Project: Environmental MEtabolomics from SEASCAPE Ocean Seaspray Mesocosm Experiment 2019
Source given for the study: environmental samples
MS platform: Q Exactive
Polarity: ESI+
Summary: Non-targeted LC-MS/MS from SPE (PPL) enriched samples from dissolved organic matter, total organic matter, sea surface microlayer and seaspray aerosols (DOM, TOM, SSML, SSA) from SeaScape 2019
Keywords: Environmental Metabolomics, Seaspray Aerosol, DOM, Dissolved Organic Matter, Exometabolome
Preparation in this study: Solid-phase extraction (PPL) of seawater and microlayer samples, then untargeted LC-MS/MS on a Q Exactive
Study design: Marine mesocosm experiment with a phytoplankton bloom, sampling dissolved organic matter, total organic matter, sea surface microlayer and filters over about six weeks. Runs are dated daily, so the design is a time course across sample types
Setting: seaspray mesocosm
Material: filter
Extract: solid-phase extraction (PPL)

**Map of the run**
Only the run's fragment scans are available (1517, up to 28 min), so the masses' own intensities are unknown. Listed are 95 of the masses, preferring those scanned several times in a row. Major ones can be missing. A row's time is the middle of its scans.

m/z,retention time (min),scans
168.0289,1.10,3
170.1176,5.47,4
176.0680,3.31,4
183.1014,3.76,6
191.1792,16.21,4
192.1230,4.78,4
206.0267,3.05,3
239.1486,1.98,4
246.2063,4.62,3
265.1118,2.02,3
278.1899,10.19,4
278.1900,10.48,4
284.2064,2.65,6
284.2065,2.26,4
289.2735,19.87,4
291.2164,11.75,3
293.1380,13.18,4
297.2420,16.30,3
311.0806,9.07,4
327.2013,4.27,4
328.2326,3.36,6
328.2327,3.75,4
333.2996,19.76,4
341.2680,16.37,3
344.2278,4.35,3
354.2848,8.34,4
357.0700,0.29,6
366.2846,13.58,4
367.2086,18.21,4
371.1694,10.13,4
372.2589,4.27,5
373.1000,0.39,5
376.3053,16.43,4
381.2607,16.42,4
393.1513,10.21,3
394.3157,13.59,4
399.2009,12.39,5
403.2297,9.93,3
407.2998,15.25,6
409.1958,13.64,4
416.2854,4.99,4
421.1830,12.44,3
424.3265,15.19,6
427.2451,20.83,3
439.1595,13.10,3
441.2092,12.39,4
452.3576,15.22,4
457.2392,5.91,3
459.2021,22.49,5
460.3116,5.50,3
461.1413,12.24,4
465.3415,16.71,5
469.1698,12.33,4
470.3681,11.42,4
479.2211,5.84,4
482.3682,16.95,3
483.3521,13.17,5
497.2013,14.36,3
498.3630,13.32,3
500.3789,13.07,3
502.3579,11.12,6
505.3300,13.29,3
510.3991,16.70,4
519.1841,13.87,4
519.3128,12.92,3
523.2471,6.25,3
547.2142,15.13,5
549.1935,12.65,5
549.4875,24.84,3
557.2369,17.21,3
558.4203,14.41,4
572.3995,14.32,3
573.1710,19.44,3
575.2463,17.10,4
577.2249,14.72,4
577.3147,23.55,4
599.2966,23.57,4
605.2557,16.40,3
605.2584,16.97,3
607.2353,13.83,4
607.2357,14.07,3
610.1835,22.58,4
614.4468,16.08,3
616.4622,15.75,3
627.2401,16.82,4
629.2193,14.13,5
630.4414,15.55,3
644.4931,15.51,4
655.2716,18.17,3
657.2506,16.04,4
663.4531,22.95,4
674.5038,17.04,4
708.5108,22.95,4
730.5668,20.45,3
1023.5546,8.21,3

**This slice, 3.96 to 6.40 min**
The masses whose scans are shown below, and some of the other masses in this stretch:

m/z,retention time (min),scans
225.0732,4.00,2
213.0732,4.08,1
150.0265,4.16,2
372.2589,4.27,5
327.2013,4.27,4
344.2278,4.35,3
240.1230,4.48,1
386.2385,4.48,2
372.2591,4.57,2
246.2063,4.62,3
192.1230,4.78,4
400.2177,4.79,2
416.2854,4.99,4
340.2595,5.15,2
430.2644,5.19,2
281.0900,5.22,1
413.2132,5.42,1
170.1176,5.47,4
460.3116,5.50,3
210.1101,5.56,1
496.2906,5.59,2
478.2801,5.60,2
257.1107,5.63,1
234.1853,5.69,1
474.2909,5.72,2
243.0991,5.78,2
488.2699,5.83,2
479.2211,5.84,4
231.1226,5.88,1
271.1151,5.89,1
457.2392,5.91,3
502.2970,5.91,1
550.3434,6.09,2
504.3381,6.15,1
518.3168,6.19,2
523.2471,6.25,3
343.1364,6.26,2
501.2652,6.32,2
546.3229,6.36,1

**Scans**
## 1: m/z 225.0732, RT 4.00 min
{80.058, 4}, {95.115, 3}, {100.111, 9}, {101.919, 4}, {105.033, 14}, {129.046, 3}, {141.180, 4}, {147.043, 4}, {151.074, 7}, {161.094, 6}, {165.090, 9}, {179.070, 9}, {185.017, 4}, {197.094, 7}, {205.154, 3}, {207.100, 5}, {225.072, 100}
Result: Precursor loses C2H2O3 to 151.074. Best ion formula, uncertain: C9H14NaO5+. This spectrum alone may not be enough to confirm it.

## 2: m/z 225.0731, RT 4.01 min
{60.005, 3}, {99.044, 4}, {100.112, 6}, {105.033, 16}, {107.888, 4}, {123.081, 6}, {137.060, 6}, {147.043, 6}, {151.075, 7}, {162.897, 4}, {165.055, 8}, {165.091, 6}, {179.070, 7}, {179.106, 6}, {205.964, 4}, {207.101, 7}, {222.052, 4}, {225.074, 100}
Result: Best ion formula, uncertain: C9H14NaO5+. This spectrum alone may not be enough to confirm it. Confidence 0.64.

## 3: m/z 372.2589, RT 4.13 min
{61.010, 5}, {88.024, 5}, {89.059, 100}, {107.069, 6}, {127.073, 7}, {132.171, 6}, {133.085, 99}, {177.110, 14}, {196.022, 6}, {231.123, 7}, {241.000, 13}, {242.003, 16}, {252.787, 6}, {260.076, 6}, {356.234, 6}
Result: Ion C16H38NO8+, likely [M+NH4]+ of C16H34O8; structure open. Confidence 0.86. Likely class: Organooxygen compounds. This scan alone may not settle the call.
Candidates for C16H34O8 [M+NH4]+, with the chance of each: 0.42 CCOCCOCCOCCOCCOCCOCCOCCO; 0.04 OCCOCCOCCOCCCCOCCOCCOCCO; 0.54 other

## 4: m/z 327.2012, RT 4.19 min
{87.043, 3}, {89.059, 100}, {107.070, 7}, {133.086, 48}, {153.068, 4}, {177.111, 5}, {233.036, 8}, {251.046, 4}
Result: Fragments: 177.111 C8H17O4+, 133.086 C6H13O3+, 107.070 C4H11O3+, 89.059 C4H9O2+. [M+H]+ of C14H30O8; best candidate, uncertain: heptaethylene glycol, OCCOCCOCCOCCOCCOCCOCCO. Confidence 0.57. Likely class: Organooxygen compounds.
Candidates for C14H30O8 [M+H]+, with the chance of each: 0.57 heptaethylene glycol, OCCOCCOCCOCCOCCOCCOCCO; 0.43 other

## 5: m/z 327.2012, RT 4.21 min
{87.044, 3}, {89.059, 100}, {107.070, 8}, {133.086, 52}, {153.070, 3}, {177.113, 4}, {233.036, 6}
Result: Fragments: 133.086 C6H13O3+, 107.070 C4H11O3+, 89.059 C4H9O2+. [M+H]+ of C14H30O8; best candidate, uncertain: heptaethylene glycol, OCCOCCOCCOCCOCCOCCOCCO. Confidence 0.57. Likely class: Organooxygen compounds.
Candidates for C14H30O8 [M+H]+, with the chance of each: 0.57 heptaethylene glycol, OCCOCCOCCOCCOCCOCCOCCO; 0.43 other

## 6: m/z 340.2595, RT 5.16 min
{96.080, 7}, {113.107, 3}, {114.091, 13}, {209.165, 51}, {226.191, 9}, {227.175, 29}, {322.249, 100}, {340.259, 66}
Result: Precursor loses H2O to 322.249. Peaks explained: 322.249 C18H32N3O2+, 209.165 C12H21N2O+. [M+H]+ of C18H33N3O3, probably O=C1CCCCCNC(=O)CCCCCNC(=O)CCCCCN1. Confidence 0.74. Likely class: Lactams.
Candidates for C18H33N3O3 [M+H]+, with the chance of each: 0.74 O=C1CCCCCNC(=O)CCCCCNC(=O)CCCCCN1; 0.26 other

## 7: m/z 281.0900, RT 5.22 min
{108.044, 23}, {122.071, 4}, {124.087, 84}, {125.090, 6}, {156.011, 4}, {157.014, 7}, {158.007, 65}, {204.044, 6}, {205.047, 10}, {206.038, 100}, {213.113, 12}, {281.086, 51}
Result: Low-mass fragments fit 124.087 C6H10N3+, 108.044 C6H6NO+. No confident formula. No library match.

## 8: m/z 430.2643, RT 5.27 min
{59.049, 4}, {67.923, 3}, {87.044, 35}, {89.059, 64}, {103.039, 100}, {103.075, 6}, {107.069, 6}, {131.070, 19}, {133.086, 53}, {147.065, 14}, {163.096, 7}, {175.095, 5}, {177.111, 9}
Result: Assigned product ions: 147.065 C6H11O4+, 133.086 C6H13O3+, 131.070 C6H11O3+, 103.039 C4H7O3+, 89.059 C4H9O2+, 87.044 C4H7O2+. [M+NH4]+ of C18H36O10; best candidate, uncertain: CCOC(=O)COCCOCCOCCOCCOCCOCCOCCO. Confidence 0.70. Likely class: Carboxylic acids and derivatives.
Candidates for C18H36O10 [M+NH4]+, with the chance of each: 0.70 CCOC(=O)COCCOCCOCCOCCOCCOCCOCCO; 0.05 COC(=O)CCOCCOCCOCCOCCOCCOCCOCCO; 0.25 other

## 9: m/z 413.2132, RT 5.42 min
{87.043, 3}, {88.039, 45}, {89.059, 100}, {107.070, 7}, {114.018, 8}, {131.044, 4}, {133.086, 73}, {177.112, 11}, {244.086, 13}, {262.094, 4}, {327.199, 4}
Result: Fragments: 177.112 C8H17O4+, 133.086 C6H13O3+, 89.059 C4H9O2+, 88.039 C3H6NO2+. Best ion formula, uncertain: C16H33N2O10+. Confidence 0.54.
Candidates for C16H32N2O10 [M+H]+, with the chance of each: 0.16 NC(=O)NC(=O)OCCOCCOCCOCCOCCOCCOCCO (in silico); 0.84 other

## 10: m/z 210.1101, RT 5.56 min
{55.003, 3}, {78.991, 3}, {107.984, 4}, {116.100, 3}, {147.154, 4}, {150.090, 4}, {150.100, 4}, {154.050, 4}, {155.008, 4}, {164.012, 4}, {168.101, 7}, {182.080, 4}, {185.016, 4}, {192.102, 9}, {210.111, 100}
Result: Best ion formula, uncertain: C9H17NNaO3+. This ion alone may not settle the call.

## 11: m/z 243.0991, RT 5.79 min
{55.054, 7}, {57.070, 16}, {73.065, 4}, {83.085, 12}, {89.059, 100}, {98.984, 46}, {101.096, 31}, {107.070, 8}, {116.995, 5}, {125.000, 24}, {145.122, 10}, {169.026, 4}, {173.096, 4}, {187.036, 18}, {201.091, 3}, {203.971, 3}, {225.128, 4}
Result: Precursor loses C4H8 to 187.036. Peaks explained: 125.000 C2H6O4P+, 101.096 C6H13O+, 98.984 H4O4P+, 89.059 C4H9O2+. [M+H]+ of C8H19O6P; best candidate, uncertain: 2-(2-butoxyethoxy)ethyl dihydrogen phosphate, CCCCOCCOCCOP(=O)(O)O. Confidence 0.67. Likely class: Organic phosphoric acids and derivatives.
Candidates for C8H19O6P [M+H]+, with the chance of each: 0.67 2-(2-butoxyethoxy)ethyl dihydrogen phosphate, CCCCOCCOCCOP(=O)(O)O; 0.33 other

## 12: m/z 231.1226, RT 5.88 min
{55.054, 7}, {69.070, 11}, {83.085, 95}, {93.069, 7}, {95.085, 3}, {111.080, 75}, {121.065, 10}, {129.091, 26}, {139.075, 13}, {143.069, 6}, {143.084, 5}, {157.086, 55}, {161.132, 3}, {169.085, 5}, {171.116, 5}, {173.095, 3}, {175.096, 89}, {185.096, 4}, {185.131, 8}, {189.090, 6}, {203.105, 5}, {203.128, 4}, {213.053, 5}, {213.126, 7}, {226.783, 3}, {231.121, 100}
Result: Precursor loses C6H10O5 to 69.070. Ranked ion formulas (unconfirmed): C11H19O5+ 0.79. The first would be C11H18O5 as [M+H]+. Assuming C11H19O5+: assigned ions: 175.096 C8H15O4+, 157.086 C8H13O3+, 111.080 C7H11O+, 83.085 C6H11+. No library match.

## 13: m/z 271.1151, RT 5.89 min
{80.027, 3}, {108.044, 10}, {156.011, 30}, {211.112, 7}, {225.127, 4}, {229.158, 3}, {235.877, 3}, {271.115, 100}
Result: Best ion formula, uncertain: C11H20NaO6+. This ion alone may not settle the call.

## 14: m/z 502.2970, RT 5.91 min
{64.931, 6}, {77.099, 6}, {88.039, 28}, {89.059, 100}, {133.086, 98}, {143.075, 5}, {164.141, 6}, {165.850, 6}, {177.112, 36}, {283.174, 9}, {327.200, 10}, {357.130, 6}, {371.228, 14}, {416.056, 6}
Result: Low-mass fragments fit 133.086 C6H13O3+, 89.059 C4H9O2+, 88.039 C3H6NO2+. Ranked ion formulas (unconfirmed): C23H45NNaO9+ 0.08. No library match.

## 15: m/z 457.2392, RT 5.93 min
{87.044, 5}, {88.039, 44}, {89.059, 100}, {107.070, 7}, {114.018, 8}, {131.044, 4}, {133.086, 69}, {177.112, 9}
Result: Low-mass fragments fit 133.086 C6H13O3+, 114.018 C4H4NO3+, 107.070 C4H11O3+, 89.059 C4H9O2+, 88.039 C3H6NO2+. Ranked ion formulas (unconfirmed): C18H37N2O11+ 0.30. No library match.

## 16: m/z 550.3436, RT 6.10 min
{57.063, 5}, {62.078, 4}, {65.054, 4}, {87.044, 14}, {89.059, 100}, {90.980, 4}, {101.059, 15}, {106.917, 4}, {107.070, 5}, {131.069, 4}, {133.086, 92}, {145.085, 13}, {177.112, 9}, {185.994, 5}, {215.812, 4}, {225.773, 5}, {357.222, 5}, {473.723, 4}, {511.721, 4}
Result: Assigned ions: 133.086 C6H13O3+, 101.059 C5H9O2+, 89.059 C4H9O2+. [M+NH4]+ of C23H48O13; a weak lead is OCCOCCOCCOCC(COCCOCCO)(COCCOCCO)COCCOCCO or something close to it. Confidence 0.51.

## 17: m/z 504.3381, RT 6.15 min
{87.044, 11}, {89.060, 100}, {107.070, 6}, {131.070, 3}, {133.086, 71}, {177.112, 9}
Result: Fragments: 133.086 C6H13O3+, 89.060 C4H9O2+, 87.044 C4H7O2+. [M+NH4]+ of C22H46O11; best candidate, uncertain: CCOCCOCCOCCOCCOCCOCCOCCOCCOCCOCCO. Confidence 0.63. Likely class: Organooxygen compounds.
Candidates for C22H46O11 [M+NH4]+, with the chance of each: 0.63 CCOCCOCCOCCOCCOCCOCCOCCOCCOCCOCCO; 0.03 OCCOCCOCCOCCOCCCCOCCOCCOCCOCCOCCO; 0.34 other

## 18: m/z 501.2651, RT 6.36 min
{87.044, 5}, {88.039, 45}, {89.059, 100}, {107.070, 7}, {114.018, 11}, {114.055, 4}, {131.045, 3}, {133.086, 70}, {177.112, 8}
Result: Low-mass fragments fit 133.086 C6H13O3+, 114.018 C4H4NO3+, 107.070 C4H11O3+, 89.059 C4H9O2+, 88.039 C3H6NO2+. Ranked ion formulas (unconfirmed): C20H41N2O12+ 0.38. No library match.

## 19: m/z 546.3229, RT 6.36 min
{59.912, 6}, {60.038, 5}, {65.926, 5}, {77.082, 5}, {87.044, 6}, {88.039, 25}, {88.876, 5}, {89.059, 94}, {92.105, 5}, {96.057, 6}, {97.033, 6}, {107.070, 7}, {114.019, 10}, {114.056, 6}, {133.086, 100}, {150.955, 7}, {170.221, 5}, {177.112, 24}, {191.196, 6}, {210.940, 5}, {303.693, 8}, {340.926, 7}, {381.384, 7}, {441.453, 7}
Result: Low-mass fragments fit 133.086 C6H13O3+, 114.019 C4H4NO3+, 107.070 C4H11O3+, 89.059 C4H9O2+, 88.039 C3H6NO2+. No confident formula. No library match.

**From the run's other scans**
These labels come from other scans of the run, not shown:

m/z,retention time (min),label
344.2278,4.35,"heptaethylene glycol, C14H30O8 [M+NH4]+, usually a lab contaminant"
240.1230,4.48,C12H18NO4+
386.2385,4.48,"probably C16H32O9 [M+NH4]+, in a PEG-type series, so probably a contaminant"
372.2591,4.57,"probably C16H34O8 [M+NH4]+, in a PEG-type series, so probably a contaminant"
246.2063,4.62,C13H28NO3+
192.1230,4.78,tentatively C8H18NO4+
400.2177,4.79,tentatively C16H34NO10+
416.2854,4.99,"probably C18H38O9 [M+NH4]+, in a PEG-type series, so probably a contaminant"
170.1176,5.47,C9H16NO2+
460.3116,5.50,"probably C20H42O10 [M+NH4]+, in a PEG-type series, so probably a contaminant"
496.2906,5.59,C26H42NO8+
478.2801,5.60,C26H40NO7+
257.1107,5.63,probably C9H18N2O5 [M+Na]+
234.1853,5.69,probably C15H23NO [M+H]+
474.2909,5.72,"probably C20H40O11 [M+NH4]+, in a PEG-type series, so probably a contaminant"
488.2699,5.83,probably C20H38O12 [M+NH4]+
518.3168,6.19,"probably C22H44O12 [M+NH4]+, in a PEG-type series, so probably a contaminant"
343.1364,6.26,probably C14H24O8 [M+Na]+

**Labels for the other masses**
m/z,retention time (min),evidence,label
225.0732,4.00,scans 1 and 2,tentatively C9H14NaO5+
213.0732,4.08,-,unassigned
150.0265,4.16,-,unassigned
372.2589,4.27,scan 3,"probably C16H34O8 [M+NH4]+, in a PEG-type series, so probably a contaminant"
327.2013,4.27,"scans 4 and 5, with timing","probably [M+H]+ of the molecule that gives 344.2278 (heptaethylene glycol), usually a lab contaminant"
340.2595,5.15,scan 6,"likely O=C1CCCCCNC(=O)CCCCCNC(=O)CCCCCN1, C18H33N3O3 [M+H]+, usually a lab contaminant"
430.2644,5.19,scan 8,"tentatively CCOC(=O)COCCOCCOCCOCCOCCOCCOCCO, C18H36O10 [M+NH4]+, usually a lab contaminant"
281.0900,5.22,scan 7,unassigned
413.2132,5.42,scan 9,tentatively C16H33N2O10+
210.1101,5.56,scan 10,tentatively C9H17NNaO3+
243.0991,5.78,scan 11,"tentatively 2-(2-butoxyethoxy)ethyl dihydrogen phosphate, C8H19O6P [M+H]+, usually a lab contaminant"
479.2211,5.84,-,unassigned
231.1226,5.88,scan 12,unassigned
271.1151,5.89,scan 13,tentatively C11H20NaO6+
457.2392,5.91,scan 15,unassigned
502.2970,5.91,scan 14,unassigned
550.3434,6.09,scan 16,"tentatively OCCOCCOCCOCC(COCCOCCO)(COCCOCCO)COCCOCCO or an isomer, C23H48O13 [M+NH4]+, usually a lab contaminant"
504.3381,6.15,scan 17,"tentatively CCOCCOCCOCCOCCOCCOCCOCCOCCOCCOCCO, C22H46O11 [M+NH4]+, usually a lab contaminant"
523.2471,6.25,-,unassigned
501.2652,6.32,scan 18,unassigned
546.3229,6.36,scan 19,unassigned

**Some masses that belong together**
- At 4.35 min, 2 masses probably come from one molecule, heptaethylene glycol (C14H30O8), usually a lab contaminant: 344.2278 [M+NH4]+ and 327.2013 [M+H]+.